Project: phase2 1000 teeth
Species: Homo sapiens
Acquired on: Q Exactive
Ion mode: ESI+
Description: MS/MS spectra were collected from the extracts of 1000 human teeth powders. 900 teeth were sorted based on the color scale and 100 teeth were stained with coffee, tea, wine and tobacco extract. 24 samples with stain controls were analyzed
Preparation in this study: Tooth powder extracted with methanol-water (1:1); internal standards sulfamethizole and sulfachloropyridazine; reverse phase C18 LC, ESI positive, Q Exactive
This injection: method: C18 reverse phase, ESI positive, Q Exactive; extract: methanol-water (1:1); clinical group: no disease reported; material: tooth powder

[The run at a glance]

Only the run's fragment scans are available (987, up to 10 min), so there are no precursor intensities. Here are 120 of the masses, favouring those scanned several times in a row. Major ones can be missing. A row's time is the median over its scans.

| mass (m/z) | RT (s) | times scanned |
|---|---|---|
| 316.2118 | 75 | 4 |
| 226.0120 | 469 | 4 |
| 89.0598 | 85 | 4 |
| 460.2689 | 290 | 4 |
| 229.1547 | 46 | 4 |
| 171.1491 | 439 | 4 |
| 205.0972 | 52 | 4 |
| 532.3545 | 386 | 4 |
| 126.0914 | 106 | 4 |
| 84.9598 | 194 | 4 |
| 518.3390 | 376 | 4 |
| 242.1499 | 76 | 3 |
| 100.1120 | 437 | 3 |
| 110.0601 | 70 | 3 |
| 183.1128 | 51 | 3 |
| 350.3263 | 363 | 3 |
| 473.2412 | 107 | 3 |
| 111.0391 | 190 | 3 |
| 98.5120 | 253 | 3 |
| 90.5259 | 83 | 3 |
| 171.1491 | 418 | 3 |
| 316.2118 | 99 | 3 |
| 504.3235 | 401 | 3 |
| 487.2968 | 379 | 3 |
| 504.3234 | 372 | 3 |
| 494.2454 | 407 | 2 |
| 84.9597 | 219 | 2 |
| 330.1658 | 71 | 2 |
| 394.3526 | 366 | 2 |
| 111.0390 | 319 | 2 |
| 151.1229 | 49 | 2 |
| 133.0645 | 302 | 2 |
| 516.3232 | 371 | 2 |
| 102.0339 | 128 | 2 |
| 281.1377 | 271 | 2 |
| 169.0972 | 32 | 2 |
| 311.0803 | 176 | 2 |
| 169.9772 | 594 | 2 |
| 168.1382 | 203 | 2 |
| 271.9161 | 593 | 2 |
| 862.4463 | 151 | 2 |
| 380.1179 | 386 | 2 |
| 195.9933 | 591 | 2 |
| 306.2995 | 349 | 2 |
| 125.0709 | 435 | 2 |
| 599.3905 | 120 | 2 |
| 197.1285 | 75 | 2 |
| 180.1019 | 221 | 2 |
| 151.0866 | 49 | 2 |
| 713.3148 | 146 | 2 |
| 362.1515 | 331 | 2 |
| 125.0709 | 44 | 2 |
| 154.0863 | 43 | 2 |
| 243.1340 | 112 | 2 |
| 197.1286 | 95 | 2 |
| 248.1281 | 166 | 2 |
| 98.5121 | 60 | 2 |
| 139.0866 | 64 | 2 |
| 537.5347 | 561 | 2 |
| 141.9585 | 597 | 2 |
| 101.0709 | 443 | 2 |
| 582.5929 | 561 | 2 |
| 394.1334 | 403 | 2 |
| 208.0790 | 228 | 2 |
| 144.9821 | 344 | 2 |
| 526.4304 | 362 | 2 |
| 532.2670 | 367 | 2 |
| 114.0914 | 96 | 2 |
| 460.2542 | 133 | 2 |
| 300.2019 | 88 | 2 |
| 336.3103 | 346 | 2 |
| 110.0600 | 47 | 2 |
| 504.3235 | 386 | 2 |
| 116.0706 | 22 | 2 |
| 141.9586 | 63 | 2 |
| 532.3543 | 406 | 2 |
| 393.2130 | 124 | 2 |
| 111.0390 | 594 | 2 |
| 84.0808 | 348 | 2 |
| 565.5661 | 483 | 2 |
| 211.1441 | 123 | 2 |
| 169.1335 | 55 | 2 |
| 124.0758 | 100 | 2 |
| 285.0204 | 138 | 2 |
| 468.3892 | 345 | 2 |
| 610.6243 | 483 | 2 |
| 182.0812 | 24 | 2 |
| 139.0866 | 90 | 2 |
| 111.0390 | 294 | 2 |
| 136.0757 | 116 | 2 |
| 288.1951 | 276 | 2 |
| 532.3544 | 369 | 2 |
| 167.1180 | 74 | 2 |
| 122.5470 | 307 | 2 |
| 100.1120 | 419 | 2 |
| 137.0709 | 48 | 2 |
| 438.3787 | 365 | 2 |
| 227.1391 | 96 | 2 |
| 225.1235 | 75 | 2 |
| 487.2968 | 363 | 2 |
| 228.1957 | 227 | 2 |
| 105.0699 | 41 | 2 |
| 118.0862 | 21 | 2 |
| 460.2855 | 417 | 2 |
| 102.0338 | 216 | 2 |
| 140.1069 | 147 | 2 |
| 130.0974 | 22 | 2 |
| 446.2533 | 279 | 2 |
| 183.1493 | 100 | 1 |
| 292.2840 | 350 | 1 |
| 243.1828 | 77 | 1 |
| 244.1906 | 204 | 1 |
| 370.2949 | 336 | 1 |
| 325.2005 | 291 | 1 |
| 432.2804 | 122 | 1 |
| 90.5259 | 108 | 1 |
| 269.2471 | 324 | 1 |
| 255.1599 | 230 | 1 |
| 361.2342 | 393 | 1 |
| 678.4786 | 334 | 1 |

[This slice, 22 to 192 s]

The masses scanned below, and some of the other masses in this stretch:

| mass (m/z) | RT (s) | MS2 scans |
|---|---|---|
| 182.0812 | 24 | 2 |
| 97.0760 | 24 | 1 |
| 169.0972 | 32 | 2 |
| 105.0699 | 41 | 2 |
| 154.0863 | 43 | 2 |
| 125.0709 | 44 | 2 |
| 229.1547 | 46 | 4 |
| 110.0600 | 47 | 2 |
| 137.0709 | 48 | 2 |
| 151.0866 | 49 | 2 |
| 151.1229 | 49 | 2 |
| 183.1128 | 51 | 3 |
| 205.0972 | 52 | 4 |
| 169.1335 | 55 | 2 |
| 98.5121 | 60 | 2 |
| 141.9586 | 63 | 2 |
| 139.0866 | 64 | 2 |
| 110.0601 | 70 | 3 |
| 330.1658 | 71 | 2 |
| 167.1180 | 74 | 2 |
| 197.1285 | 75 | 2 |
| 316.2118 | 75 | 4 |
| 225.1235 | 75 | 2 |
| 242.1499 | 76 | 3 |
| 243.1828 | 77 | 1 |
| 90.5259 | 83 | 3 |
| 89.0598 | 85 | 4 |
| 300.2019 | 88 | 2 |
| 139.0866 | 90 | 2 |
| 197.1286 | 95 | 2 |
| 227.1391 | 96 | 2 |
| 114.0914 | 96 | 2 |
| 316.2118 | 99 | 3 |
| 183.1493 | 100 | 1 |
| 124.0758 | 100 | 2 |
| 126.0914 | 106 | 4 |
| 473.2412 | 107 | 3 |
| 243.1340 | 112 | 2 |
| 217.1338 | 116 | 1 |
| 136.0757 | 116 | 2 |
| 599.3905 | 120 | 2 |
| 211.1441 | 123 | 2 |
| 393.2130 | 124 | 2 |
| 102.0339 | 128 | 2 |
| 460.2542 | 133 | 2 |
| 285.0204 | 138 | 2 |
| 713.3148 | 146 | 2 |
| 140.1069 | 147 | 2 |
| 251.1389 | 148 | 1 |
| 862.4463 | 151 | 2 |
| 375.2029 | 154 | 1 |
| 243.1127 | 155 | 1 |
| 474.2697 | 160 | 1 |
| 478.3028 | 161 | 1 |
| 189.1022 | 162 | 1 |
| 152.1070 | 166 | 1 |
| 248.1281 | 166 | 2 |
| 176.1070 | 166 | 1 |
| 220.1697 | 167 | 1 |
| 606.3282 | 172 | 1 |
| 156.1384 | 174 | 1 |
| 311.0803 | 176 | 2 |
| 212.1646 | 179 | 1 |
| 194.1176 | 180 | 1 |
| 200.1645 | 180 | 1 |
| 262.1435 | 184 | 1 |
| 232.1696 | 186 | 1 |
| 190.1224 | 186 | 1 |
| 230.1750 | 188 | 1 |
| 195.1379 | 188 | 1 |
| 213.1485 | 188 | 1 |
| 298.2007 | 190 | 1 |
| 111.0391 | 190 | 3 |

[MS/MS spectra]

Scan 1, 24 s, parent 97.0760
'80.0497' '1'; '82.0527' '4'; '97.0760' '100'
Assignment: Composition C5H9N2+; not identified further.

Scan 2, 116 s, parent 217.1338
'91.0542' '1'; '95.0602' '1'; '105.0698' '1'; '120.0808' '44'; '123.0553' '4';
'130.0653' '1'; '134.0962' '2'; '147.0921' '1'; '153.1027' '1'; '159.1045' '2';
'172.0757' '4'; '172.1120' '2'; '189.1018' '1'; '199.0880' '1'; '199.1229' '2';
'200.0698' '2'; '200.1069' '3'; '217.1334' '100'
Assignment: Fragments: 172.0757 C11H10NO+, 123.0553 C6H7N2O+, 120.0808 C8H10N+. Composition C13H17N2O+; not identified further.

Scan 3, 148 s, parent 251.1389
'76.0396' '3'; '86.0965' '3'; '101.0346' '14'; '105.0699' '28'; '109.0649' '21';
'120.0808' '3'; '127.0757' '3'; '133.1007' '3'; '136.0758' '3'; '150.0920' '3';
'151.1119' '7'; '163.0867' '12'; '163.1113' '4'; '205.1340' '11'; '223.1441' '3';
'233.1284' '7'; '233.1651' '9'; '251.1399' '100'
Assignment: Composition C13H19N2O3+; not identified further.

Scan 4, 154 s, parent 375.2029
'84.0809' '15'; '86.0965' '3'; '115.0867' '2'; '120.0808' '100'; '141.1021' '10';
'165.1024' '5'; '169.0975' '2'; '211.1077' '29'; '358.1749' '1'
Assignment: Assigned ions: 211.1077 C10H15N2O3+, 141.1021 C7H13N2O+, 120.0808 C8H10N+, 84.0809 C5H10N+. Best ion formula, uncertain: C19H27N4O4+.
Possible structures for C19H26N4O4 [M+H]+ (probability): CC(C)CC1NC(=O)C(CC(=O)NC(Cc2ccccc2)C(N)=O)NC1=O (in silico) 0.13; something else 0.87

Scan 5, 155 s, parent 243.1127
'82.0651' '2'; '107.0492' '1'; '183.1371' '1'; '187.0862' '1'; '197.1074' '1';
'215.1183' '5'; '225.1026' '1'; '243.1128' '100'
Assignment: Composition C14H15N2O2+; not identified further.

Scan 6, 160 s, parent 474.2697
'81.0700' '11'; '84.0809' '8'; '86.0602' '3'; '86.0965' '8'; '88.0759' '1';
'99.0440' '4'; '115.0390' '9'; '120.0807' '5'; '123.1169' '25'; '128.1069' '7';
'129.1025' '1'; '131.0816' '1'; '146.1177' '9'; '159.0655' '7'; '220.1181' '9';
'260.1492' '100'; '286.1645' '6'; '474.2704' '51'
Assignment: Fragment formulas: 260.1492 C12H22NO5+, 220.1181 C9H18NO5+, 146.1177 C7H16NO2+, 123.1169 C9H15+, 115.0390 C5H7O3+, 81.0700 C6H9+. C23H40NO9+; most likely C23H39NO9 as [M+H]+. No structure assigned.
Possible structures for C23H39NO9 [M+H]+ (probability): COC(=O)CCC(=O)OCCOCCN1C(C)(C)CC(OC(=O)CCC(=O)OC)CC1(C)C (in silico) 0.22; something else 0.78

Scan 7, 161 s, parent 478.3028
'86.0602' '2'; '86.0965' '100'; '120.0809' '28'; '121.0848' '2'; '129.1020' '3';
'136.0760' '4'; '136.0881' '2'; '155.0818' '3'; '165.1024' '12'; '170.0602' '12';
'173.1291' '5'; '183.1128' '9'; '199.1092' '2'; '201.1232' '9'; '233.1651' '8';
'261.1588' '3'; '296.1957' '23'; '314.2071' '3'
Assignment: Assigned ions: 201.1232 C9H17N2O3+, 183.1128 C9H15N2O2+, 170.0602 C11H8NO+, 165.1024 C9H13N2O+, 120.0809 C8H10N+, 86.0965 C5H12N+. C24H40N5O5+; most likely C24H39N5O5 as [M+H]+. No structure assigned. Class: Polypeptides.

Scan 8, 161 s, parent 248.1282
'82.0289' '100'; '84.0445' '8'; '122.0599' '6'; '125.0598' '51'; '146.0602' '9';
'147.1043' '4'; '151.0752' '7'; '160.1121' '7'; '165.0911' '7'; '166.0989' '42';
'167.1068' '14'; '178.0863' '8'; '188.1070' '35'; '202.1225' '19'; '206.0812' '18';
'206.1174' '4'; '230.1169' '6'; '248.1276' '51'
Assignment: C14H18NO3+; most likely C14H17NO3 as [M+H]+. No structure assigned.

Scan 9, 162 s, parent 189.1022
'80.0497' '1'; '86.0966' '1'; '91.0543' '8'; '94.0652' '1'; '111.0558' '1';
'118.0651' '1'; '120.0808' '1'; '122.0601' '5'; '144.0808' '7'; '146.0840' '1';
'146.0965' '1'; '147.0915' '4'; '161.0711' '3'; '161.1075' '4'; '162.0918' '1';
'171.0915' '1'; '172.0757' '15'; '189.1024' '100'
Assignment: Composition C11H13N2O+; not identified further.

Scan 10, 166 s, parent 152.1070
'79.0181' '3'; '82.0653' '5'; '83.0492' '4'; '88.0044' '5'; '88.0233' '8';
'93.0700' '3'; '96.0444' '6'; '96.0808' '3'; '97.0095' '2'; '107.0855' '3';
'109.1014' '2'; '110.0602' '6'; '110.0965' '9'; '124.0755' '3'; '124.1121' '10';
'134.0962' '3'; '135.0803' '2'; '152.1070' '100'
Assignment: Composition C9H14NO+; not identified further.

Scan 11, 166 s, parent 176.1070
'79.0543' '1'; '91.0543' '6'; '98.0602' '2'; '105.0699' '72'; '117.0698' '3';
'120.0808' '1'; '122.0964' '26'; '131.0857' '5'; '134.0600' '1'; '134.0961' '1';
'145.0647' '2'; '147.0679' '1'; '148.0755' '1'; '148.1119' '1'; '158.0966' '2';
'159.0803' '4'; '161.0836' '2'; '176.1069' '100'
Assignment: C11H13NO, seen as [M+H]+. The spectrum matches C3 1 N-Acyl 2-phenylethylamine, C=CC(=O)NCCc1ccccc1 (MSI level 2).

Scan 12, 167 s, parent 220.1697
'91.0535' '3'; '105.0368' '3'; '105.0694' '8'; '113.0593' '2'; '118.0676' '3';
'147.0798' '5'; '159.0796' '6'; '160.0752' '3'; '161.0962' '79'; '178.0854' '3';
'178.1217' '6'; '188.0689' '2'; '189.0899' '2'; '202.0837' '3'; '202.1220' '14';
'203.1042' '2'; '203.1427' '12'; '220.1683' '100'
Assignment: Fragment formulas: 203.1427 C14H19O+, 161.0962 C11H13O+. Composition C14H22NO+; not identified further.

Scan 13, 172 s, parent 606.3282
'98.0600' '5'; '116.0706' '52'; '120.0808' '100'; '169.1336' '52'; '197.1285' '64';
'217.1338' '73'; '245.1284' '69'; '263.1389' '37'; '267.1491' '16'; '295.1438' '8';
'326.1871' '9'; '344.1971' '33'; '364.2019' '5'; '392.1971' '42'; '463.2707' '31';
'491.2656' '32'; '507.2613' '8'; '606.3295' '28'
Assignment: C33H44N5O6+; most likely C33H43N5O6 as [M+H]+. No structure assigned.
Possible structures for C33H43N5O6 [M+H]+ (probability): CC(C)C(N)C(=O)N1CCCC1C(=O)NC(Cc1ccccc1)C(=O)NC(Cc1ccccc1)C(=O)N1CCCC1C(=O)O (in silico) 0.22; something else 0.78

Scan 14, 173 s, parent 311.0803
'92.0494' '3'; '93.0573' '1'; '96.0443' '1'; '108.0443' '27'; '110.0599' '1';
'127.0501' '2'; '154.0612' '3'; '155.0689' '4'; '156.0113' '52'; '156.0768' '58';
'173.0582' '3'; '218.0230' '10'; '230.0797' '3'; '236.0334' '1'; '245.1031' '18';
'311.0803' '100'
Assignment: Fragments: 156.0768 C6H10N3O2+, 156.0113 C6H6NO2S+. [M+H]+ of Sulfadimethoxine (C12H14N4O4S); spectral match. COc1cc(NS(=O)(=O)c2ccc(N)cc2)nc(OC)n1

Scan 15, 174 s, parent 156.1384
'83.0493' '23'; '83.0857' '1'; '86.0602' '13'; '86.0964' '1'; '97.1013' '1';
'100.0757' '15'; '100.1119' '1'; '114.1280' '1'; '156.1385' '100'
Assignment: Fragment formulas: 100.0757 C5H10NO+, 97.1013 C7H13+, 86.0602 C4H8NO+, 83.0493 C5H7O+. C9H18NO+; most likely C9H17NO as [M+H]+. No structure assigned.
Possible structures for C9H17NO [M+H]+ (probability): 3-methyl-N-(2-methylpropyl)but-2-enamide, CC(C)=CC(=O)NCC(C)C 0.34; N-pentylbut-2-enamide, CC=CC(=O)NCCCCC 0.13; something else 0.53

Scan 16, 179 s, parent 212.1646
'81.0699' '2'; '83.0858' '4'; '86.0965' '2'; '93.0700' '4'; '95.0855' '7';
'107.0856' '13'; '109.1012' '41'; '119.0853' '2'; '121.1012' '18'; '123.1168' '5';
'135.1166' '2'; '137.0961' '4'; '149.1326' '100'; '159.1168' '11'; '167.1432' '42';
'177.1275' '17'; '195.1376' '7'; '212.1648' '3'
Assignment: Composition C12H22NO2+; not identified further.

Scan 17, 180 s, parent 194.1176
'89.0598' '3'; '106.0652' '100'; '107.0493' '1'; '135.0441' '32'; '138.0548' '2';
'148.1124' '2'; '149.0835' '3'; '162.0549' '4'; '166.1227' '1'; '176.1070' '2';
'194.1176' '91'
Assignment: Fragments: 135.0441 C8H7O2+, 106.0652 C7H8N+. C11H16NO2+; most likely C11H15NO2 as [M+H]+. No structure assigned.
Possible structures for C11H15NO2 [M+H]+ (probability): ethyl 3-(4-aminophenyl)propanoate, CCOC(=O)CCc1ccc(N)cc1 0.12; something else 0.88

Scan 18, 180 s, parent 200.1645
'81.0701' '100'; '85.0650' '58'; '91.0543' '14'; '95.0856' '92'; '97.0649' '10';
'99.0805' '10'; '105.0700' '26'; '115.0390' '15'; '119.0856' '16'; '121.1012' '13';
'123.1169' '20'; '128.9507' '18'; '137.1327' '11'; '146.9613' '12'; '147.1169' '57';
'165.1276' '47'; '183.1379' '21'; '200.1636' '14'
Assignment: Composition C11H22NO2+; not identified further.

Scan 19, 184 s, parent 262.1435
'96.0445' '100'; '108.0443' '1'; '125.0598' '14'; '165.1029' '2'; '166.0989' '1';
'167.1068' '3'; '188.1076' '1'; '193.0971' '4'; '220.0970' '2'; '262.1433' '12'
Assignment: Best ion formula, uncertain: C15H20NO3+.

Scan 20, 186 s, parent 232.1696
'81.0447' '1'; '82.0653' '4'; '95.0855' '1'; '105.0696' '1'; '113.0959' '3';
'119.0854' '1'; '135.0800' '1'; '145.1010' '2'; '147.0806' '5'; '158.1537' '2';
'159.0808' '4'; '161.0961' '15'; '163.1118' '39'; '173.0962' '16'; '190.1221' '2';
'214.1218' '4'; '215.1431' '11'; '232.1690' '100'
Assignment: Composition C15H22NO+; not identified further.

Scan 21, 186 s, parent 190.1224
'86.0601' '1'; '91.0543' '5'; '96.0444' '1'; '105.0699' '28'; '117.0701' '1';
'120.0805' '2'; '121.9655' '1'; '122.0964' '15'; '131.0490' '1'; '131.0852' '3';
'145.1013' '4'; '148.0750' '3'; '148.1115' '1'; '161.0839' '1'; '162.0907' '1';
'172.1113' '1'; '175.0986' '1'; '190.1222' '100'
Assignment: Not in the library, but it fragments like C3 1 N-Acyl 2-phenylethylamine (C=CC(=O)NCCc1ccccc1) offset by +14.0157 = +CH2. (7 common, 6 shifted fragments) So [M+H]+ of C12H15NO. Most simply one more CH2 (methylated form or homolog), position undetermined. Treat the relationship as a lead only.

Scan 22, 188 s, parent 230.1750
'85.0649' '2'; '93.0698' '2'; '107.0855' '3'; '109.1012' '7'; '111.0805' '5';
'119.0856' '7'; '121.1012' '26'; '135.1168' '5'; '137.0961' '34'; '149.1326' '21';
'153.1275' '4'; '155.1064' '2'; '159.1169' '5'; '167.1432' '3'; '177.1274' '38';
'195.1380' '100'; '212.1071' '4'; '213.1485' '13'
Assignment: Peaks explained: 213.1485 C12H21O3+, 195.1380 C12H19O2+, 177.1274 C12H17O+, 149.1326 C11H17+, 137.0961 C9H13O+, 121.1012 C9H13+. C12H24NO3+; most likely C12H20O3 as [M+NH4]+. No structure assigned.

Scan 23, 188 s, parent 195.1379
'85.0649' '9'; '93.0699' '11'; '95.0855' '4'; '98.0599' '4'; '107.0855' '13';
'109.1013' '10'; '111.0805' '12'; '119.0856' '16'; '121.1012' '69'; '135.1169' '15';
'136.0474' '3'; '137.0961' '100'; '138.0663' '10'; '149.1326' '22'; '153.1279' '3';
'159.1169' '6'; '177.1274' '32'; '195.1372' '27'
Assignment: Comes out with scan 22, and together they fit one molecule, C12H20O3, as [M+NH4]+ there and [M+H-H2O]+ here. That would make the ion C12H19O2+.

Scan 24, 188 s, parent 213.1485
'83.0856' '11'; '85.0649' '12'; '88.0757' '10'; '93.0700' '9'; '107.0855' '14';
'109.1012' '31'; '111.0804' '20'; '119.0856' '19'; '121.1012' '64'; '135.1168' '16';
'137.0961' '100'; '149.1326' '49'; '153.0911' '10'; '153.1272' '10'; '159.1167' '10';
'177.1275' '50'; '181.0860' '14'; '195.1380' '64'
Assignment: Elutes with scan 22, and together they fit one molecule, C12H20O3, as [M+NH4]+ there and [M+H]+ here. So this ion is probably C12H21O3+.

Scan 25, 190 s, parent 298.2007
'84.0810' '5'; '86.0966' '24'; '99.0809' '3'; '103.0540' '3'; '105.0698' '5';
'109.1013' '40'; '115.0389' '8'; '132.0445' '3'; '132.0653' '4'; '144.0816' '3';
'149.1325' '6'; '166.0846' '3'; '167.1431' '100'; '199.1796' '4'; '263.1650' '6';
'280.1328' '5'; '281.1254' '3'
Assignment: Composition C16H28NO4+; not identified further.

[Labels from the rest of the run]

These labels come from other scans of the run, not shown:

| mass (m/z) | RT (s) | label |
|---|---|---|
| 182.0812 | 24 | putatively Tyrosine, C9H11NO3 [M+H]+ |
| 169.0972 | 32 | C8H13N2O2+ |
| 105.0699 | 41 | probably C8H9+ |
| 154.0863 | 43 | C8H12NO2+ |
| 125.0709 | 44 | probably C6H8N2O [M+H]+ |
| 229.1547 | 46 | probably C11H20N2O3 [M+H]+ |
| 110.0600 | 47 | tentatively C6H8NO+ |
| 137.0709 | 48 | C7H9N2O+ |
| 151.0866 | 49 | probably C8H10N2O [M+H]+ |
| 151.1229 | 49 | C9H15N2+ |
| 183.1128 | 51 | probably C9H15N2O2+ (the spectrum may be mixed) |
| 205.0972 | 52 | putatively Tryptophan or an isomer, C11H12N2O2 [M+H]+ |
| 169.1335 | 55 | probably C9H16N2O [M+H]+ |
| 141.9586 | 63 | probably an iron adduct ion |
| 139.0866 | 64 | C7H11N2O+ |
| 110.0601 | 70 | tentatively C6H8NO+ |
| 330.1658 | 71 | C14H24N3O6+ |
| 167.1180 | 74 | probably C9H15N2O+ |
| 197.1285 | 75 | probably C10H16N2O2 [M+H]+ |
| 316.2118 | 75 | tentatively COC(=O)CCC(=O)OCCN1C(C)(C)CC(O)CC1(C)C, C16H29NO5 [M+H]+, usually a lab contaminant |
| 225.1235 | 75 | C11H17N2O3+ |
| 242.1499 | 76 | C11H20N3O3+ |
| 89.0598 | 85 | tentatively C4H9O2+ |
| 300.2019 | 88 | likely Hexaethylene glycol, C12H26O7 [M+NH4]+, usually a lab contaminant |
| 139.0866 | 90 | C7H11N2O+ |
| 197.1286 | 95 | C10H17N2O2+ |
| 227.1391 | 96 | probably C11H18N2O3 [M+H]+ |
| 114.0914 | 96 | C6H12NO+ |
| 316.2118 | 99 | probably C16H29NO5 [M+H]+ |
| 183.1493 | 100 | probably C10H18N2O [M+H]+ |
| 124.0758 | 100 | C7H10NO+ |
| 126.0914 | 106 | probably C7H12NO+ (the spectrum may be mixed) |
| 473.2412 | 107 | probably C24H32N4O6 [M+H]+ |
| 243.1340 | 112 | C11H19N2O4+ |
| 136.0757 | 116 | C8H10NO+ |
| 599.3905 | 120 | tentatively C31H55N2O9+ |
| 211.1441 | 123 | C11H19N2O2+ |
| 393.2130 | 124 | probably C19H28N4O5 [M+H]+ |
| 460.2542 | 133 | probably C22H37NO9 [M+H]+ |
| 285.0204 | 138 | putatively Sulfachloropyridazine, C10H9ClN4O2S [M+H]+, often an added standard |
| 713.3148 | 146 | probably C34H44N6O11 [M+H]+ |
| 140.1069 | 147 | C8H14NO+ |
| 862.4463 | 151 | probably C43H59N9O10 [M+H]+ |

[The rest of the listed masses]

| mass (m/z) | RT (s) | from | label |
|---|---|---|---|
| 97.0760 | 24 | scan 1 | C5H9N2+ |
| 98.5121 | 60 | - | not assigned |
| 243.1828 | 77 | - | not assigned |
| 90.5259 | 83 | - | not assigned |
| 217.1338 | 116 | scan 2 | C13H17N2O+ |
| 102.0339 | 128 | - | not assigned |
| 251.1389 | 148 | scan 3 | C13H19N2O3+ |
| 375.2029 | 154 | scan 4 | tentatively C19H27N4O4+ |
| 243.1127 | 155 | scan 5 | C14H15N2O2+ |
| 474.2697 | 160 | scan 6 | probably C23H39NO9 [M+H]+ |
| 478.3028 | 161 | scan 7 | probably C24H39N5O5 [M+H]+ |
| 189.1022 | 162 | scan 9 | C11H13N2O+ |
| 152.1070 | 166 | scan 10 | C9H14NO+ |
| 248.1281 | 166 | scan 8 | probably C14H17NO3 [M+H]+ |
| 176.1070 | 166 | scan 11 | putatively C3 1 N-Acyl 2-phenylethylamine, C11H13NO [M+H]+ |
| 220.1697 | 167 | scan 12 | C14H22NO+ |
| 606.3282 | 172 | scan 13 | probably C33H43N5O6 [M+H]+ |
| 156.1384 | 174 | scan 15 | probably C9H17NO [M+H]+ |
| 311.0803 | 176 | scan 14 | putatively Sulfadimethoxine, C12H14N4O4S [M+H]+, often an added standard |
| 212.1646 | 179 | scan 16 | C12H22NO2+ |
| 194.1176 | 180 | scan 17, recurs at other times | probably C11H15NO2 [M+H]+ (perhaps background, or a peak's tail) |
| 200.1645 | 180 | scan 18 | C11H22NO2+ |
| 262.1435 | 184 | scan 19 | tentatively C15H20NO3+ |
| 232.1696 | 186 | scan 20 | C15H22NO+ |
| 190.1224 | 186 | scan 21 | probably C12H15NO [M+H]+ |
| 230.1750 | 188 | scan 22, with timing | probably [M+NH4]+ of the molecule that gives 213.1485 (C12H20O3) |
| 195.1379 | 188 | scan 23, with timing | probably [M+H-H2O]+ of the molecule that gives 213.1485 (C12H20O3) |
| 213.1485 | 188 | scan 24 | probably C12H20O3 [M+H]+ |
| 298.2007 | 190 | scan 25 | C16H28NO4+ |
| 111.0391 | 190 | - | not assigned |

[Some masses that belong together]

- At 188 s, 3 masses probably come from one molecule, C12H20O3: 213.1485 [M+H]+, 230.1750 [M+NH4]+ and 195.1379 [M+H-H2O]+.